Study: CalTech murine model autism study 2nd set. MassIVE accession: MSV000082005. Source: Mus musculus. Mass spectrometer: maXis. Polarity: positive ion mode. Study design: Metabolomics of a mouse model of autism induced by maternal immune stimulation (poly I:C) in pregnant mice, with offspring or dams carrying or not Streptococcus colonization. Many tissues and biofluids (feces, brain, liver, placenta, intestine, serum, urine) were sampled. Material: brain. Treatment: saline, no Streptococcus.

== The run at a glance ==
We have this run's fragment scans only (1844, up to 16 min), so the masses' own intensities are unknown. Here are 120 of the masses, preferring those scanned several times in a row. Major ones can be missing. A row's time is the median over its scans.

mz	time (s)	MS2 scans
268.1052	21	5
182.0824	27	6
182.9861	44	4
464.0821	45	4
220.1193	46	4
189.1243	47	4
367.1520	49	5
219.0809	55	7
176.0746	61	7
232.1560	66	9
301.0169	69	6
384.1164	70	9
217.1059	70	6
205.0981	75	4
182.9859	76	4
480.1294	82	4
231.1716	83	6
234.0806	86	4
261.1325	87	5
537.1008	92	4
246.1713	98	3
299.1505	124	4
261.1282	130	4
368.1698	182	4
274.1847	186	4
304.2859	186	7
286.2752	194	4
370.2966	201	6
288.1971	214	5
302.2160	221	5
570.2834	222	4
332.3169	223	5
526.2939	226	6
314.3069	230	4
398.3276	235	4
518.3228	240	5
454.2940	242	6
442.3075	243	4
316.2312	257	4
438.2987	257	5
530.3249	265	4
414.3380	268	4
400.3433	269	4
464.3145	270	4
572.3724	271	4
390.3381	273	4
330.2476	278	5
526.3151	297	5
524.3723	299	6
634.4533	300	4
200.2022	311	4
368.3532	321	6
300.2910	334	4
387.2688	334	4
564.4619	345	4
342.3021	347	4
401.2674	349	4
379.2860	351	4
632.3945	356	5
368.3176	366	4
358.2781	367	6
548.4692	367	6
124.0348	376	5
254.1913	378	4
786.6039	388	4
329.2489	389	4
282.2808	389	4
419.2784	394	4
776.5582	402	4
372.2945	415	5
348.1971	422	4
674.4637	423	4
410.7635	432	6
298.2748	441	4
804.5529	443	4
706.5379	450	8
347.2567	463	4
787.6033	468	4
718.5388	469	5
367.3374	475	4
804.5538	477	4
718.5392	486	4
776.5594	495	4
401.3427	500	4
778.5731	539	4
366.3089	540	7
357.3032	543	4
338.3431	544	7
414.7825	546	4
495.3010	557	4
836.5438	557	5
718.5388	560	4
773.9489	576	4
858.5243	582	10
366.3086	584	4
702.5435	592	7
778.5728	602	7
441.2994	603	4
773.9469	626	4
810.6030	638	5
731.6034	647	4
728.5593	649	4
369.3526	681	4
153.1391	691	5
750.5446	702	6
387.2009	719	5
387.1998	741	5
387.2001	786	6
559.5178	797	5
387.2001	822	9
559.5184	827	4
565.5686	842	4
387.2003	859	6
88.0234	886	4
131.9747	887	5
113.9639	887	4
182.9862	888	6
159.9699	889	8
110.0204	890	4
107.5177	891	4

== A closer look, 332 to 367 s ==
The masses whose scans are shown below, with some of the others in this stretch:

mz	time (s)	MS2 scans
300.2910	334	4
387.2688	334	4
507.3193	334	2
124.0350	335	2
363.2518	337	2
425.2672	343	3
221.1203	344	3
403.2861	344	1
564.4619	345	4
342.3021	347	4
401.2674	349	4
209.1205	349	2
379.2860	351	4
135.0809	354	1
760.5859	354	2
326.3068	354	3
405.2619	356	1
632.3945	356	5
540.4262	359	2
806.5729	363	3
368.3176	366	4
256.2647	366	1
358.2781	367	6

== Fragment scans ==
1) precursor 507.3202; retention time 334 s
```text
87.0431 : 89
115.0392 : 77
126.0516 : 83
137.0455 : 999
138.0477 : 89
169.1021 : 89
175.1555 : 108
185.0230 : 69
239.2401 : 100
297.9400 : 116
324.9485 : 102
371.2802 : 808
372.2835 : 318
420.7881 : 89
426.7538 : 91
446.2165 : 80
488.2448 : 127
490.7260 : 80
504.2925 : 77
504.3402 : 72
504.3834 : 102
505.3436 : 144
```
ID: Tentative composition C26H43N4O6+. A better scan would help confirm this.
Peak assignments:
m/z 175.1555 C7H19N4O+
m/z 169.1021 C13H13+
m/z 115.0392 C5H7O3+

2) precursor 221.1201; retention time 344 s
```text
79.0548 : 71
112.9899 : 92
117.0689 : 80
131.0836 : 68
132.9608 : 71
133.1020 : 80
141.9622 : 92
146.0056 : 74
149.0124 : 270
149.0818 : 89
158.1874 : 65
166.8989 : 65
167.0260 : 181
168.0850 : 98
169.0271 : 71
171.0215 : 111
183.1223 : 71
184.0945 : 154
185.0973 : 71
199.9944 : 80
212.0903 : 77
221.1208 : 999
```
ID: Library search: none. Formula: undetermined.

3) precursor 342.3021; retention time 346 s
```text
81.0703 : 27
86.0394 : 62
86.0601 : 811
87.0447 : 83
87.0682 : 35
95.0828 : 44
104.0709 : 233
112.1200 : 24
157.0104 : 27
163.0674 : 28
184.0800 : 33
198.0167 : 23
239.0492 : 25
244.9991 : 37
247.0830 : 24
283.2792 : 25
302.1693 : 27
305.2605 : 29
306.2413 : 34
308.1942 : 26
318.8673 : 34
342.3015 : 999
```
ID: [M+H]+ of C20H39NO3; a weak lead is GABA-C16:0, CCCCCCCCCCCCCCCC(=O)NCCCC(=O)O or something close to it. A better scan would help confirm this.
Peak assignments:
m/z 342.3015 C20H40NO3+ precursor
m/z 104.0709 C4H10NO2+
m/z 87.0447 C4H7O2+
m/z 86.0601 C4H8NO+
Ranked candidates for C20H39NO3 [M+H]+:
GABA-C16:0, CCCCCCCCCCCCCCCC(=O)NCCCC(=O)O (0.40)
other (0.60)

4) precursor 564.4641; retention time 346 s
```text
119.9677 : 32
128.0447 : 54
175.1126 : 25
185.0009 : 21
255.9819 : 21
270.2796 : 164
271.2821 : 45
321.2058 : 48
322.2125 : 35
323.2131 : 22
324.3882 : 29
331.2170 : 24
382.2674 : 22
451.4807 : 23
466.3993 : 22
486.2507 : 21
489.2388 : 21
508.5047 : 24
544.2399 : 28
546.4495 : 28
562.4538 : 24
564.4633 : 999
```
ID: Tentative composition C34H62NO5+.

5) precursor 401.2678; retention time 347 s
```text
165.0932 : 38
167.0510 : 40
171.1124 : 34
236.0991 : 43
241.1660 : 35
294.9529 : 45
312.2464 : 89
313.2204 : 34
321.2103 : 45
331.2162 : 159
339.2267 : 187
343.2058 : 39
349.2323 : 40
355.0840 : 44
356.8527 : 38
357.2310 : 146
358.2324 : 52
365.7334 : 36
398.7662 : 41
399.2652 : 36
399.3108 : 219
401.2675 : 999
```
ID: Tentative composition C23H38NaO4+. Another ion of the same compound would help confirm this.

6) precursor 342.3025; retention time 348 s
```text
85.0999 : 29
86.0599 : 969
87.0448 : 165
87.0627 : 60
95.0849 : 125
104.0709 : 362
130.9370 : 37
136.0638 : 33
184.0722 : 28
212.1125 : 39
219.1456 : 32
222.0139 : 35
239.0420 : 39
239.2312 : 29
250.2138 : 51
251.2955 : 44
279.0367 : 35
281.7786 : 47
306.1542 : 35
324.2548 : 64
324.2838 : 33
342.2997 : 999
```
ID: [M+H]+ of C20H39NO3; a weak lead is GABA-C16:0, CCCCCCCCCCCCCCCC(=O)NCCCC(=O)O or something close to it. A better scan would help confirm this.
Peak assignments:
m/z 342.2997 C20H40NO3+ precursor
m/z 104.0709 C4H10NO2+
m/z 95.0849 C7H11+
m/z 87.0448 C4H7O2+
m/z 86.0599 C4H8NO+
Ranked candidates for C20H39NO3 [M+H]+:
GABA-C16:0, CCCCCCCCCCCCCCCC(=O)NCCCC(=O)O (0.42)
other (0.58)

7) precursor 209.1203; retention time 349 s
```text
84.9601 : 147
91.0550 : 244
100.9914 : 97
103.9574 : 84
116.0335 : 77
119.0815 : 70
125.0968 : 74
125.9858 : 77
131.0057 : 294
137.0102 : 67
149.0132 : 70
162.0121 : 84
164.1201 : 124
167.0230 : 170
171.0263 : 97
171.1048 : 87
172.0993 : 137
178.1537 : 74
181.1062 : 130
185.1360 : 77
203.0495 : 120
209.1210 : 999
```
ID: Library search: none. Formula: undetermined.

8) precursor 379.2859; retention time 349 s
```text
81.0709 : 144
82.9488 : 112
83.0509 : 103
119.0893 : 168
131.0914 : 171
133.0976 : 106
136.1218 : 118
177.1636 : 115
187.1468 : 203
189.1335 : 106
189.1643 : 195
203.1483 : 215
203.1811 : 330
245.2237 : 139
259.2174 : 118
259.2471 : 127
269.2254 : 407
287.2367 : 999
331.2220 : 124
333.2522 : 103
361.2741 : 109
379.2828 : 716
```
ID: A weak lead: MG 20:4, C23H38O4, [M+H]+.

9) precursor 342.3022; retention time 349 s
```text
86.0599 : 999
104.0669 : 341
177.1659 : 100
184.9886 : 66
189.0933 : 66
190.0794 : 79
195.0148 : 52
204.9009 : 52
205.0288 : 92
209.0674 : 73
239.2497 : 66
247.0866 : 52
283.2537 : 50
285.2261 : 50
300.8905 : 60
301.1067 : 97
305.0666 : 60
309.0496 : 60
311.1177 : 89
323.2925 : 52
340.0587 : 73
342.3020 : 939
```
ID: [M+H]+ of C20H39NO3; a weak lead is GABA-C16:0, CCCCCCCCCCCCCCCC(=O)NCCCC(=O)O or something close to it. A better scan would help confirm this.
Peak assignments:
m/z 342.3020 C20H40NO3+ precursor
m/z 86.0599 C4H8NO+
Ranked candidates for C20H39NO3 [M+H]+:
GABA-C16:0, CCCCCCCCCCCCCCCC(=O)NCCCC(=O)O (0.46)
other (0.54)

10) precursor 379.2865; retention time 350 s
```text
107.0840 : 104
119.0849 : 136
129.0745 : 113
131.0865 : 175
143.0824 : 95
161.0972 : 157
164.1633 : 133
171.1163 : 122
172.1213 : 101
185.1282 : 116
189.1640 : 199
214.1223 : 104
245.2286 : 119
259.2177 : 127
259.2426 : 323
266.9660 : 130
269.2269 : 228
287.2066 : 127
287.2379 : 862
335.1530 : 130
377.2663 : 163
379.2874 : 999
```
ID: Composition C23H39O4+; not identified further. A better scan would help confirm this.

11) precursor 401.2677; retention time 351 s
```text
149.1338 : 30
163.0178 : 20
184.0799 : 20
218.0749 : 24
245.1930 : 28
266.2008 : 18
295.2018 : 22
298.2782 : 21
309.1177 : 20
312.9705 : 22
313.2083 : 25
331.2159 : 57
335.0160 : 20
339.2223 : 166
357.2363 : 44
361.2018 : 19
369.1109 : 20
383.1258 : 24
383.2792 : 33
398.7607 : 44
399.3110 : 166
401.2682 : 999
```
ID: Appears at about the same time as scan 8, and together they fit one molecule, C23H38O4, as [M+H]+ there and [M+Na]+ here. So this ion is probably C23H38NaO4+.

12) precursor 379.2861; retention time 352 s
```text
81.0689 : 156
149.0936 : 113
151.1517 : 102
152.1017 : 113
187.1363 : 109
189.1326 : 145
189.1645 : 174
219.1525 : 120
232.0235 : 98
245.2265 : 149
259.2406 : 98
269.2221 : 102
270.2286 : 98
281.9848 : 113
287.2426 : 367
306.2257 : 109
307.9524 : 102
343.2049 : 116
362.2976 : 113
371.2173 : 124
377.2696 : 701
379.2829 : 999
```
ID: Composition C23H39O4+; not identified further. A better scan would help confirm this.

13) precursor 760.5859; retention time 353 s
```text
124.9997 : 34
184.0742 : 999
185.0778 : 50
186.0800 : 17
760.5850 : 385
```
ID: C42H83NO8P+; most likely C42H82NO8P as [M+H]+. No structure assigned. Class: Glycerophospholipids.
Peak assignments:
m/z 184.0742 C5H15NO4P+

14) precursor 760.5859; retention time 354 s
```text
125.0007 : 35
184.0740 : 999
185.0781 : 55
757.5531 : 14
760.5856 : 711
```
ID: C42H83NO8P+; most likely C42H82NO8P as [M+H]+. No structure assigned. Class: Glycerophospholipids.
Peak assignments:
m/z 760.5856 C42H83NO8P+ precursor
m/z 184.0740 C5H15NO4P+

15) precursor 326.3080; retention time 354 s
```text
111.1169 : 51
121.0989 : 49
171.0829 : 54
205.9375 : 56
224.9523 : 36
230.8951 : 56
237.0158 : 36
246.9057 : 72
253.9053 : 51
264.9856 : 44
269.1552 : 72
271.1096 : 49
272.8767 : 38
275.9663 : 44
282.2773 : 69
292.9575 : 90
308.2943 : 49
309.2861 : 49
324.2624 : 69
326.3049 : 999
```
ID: Tentative composition C20H40NO2+. A better scan would help confirm this.

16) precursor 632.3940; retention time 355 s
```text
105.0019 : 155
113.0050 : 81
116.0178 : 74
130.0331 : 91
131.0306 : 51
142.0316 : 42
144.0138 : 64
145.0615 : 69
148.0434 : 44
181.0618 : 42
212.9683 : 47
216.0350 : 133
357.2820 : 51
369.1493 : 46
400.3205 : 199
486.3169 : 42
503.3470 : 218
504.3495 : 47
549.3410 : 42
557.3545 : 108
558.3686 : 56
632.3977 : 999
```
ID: C31H58N3O8S+; most likely C31H57N3O8S as [M+H]+. No structure assigned. Class: Carboxylic acids and derivatives. A better scan would help confirm this.
Peak assignments:
m/z 632.3977 C31H58N3O8S+ precursor
m/z 558.3686 C29H54N2O6S+•
m/z 557.3545 C30H53O7S+
m/z 503.3470 C29H47N2O5+
m/z 400.3205 C26H42NO2+
m/z 357.2820 C21H41O2S+
m/z 216.0350 C11H8N2OS+•
m/z 181.0618 C8H9N2O3+
m/z 148.0434 C5H10NO2S+
m/z 145.0615 C5H9N2O3+
m/z 142.0316 C6H8NOS+
m/z 130.0331 C5H8NOS+
m/z 113.0050 C5H5OS+
Ranked candidates for C31H57N3O8S [M+H]+:
CCCCCCCCCCCCCCCCCCOC(=O)CCSCC(NC(=O)CCC(N)C(=O)O)C(=O)NCC(=O)O (in silico) (0.18)
other (0.82)

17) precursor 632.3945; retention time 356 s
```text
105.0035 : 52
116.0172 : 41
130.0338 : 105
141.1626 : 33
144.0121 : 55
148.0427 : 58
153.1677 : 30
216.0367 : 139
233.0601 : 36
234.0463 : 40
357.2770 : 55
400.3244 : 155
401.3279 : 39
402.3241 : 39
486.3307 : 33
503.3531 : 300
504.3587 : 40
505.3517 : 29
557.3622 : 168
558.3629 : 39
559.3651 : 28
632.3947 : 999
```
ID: C31H58N3O8S+; most likely C31H57N3O8S as [M+H]+. No structure assigned. Class: Carboxylic acids and derivatives.
Peak assignments:
m/z 632.3947 C31H58N3O8S+ precursor
m/z 557.3622 C29H53N2O6S+
m/z 503.3531 C26H51N2O5S+
m/z 402.3241 C22H44NO5+
m/z 400.3244 C23H46NO2S+
m/z 357.2770 C19H37N2O4+
m/z 216.0367 C11H8N2OS+•
m/z 148.0427 C5H10NO2S+
m/z 144.0121 C5H6NO2S+
m/z 116.0172 C4H6NOS+
Ranked candidates for C31H57N3O8S [M+H]+:
CCCCCCCCCCCCCCCCCCOC(=O)CCSCC(NC(=O)CCC(N)C(=O)O)C(=O)NCC(=O)O (in silico) (0.22)
other (0.78)

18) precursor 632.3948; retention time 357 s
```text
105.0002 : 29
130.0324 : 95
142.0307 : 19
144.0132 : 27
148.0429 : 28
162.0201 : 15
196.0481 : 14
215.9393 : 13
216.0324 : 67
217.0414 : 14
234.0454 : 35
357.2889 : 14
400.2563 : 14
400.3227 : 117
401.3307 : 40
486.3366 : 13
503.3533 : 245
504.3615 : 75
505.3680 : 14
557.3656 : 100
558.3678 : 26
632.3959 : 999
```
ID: C31H58N3O8S+; most likely C31H57N3O8S as [M+H]+. No structure assigned. Class: Carboxylic acids and derivatives.
Peak assignments:
m/z 632.3959 C31H58N3O8S+ precursor
m/z 557.3656 C29H53N2O6S+
m/z 505.3680 C26H53N2O5S+
m/z 504.3615 C29H50N3O2S+
m/z 503.3533 C26H51N2O5S+
m/z 486.3366 C25H48N3O4S+
m/z 357.2889 C23H37N2O+
m/z 216.0324 C8H10NO4S+
m/z 148.0429 C5H10NO2S+
m/z 130.0324 C5H8NOS+
m/z 105.0002 C3H5O2S+
Ranked candidates for C31H57N3O8S [M+H]+:
CCCCCCCCCCCCCCCCCCOC(=O)CCSCC(NC(=O)CCC(N)C(=O)O)C(=O)NCC(=O)O (in silico) (0.22)
other (0.78)

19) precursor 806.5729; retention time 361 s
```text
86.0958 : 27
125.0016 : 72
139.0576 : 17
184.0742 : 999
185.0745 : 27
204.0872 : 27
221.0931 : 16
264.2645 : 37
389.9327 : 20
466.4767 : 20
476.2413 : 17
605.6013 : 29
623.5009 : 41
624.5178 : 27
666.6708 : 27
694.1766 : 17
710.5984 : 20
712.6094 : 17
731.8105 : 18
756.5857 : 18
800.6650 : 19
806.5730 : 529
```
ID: [M+H]+ of PC 38:6, C46H80NO8P (rule-based lipid annotation). Sum composition; the individual chains are not resolved.
Peak assignments:
m/z 806.5730 C46H81NO8P+ precursor
m/z 184.0742 C5H15NO4P+

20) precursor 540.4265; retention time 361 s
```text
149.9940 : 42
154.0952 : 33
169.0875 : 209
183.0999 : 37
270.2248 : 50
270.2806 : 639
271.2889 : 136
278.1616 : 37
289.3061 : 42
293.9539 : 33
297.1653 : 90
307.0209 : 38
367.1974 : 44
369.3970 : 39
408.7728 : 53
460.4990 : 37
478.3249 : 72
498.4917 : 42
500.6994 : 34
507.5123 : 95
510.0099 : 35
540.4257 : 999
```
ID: Tentative composition C31H58NO6+.
Peak assignments:
m/z 540.4257 C31H58NO6+ precursor
m/z 278.1616 C12H24NO6+
m/z 270.2806 C17H36NO+

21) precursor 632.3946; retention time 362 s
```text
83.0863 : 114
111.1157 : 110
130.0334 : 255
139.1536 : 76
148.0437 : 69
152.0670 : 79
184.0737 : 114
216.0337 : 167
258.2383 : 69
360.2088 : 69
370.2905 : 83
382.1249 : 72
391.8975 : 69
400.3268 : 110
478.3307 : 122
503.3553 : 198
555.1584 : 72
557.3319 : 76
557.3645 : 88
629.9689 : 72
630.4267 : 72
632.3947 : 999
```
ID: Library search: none. Formula: undetermined. Mass differences fit C2H5NO2 to 557.3645. Fragments with one fitting formula: 83.0863 C6H11+.

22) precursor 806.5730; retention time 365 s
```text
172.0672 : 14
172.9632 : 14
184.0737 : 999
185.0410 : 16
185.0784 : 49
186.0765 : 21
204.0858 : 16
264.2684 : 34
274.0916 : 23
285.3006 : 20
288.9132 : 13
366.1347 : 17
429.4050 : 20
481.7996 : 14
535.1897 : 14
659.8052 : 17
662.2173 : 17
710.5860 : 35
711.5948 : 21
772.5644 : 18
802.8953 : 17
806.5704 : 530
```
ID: PC 38:6, C46H80NO8P, [M+H]+; phosphatidylcholine by its class-specific fragments.
Peak assignments:
m/z 806.5704 C46H81NO8P+ precursor
m/z 184.0737 C5H15NO4P+

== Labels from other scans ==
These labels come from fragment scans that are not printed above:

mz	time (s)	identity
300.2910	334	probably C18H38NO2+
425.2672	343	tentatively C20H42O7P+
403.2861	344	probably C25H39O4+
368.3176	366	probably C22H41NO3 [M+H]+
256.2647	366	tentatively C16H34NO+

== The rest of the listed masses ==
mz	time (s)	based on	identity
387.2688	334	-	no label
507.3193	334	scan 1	tentatively C26H43N4O6+
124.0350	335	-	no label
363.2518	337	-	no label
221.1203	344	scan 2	no label
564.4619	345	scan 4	tentatively C34H62NO5+
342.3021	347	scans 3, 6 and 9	tentatively GABA-C16:0 or an isomer, C20H39NO3 [M+H]+
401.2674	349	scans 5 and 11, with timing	probably [M+Na]+ of the molecule that gives 379.2860 (tentatively MG 20:4)
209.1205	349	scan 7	no label
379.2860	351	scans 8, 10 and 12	tentatively MG 20:4, C23H38O4 [M+H]+
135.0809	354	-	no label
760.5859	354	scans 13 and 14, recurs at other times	probably C42H82NO8P [M+H]+ (perhaps background, or a peak's tail)
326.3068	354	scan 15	tentatively C20H40NO2+
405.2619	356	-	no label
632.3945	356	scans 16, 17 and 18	probably C31H57N3O8S [M+H]+
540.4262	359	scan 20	tentatively C31H58NO6+
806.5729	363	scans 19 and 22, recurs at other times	PC 38:6, C46H80NO8P [M+H]+ (perhaps background, or a peak's tail)
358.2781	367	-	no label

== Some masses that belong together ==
- At 351 s, 2 masses probably come from one molecule, tentatively MG 20:4 (C23H38O4): 379.2860 [M+H]+ and 401.2674 [M+Na]+.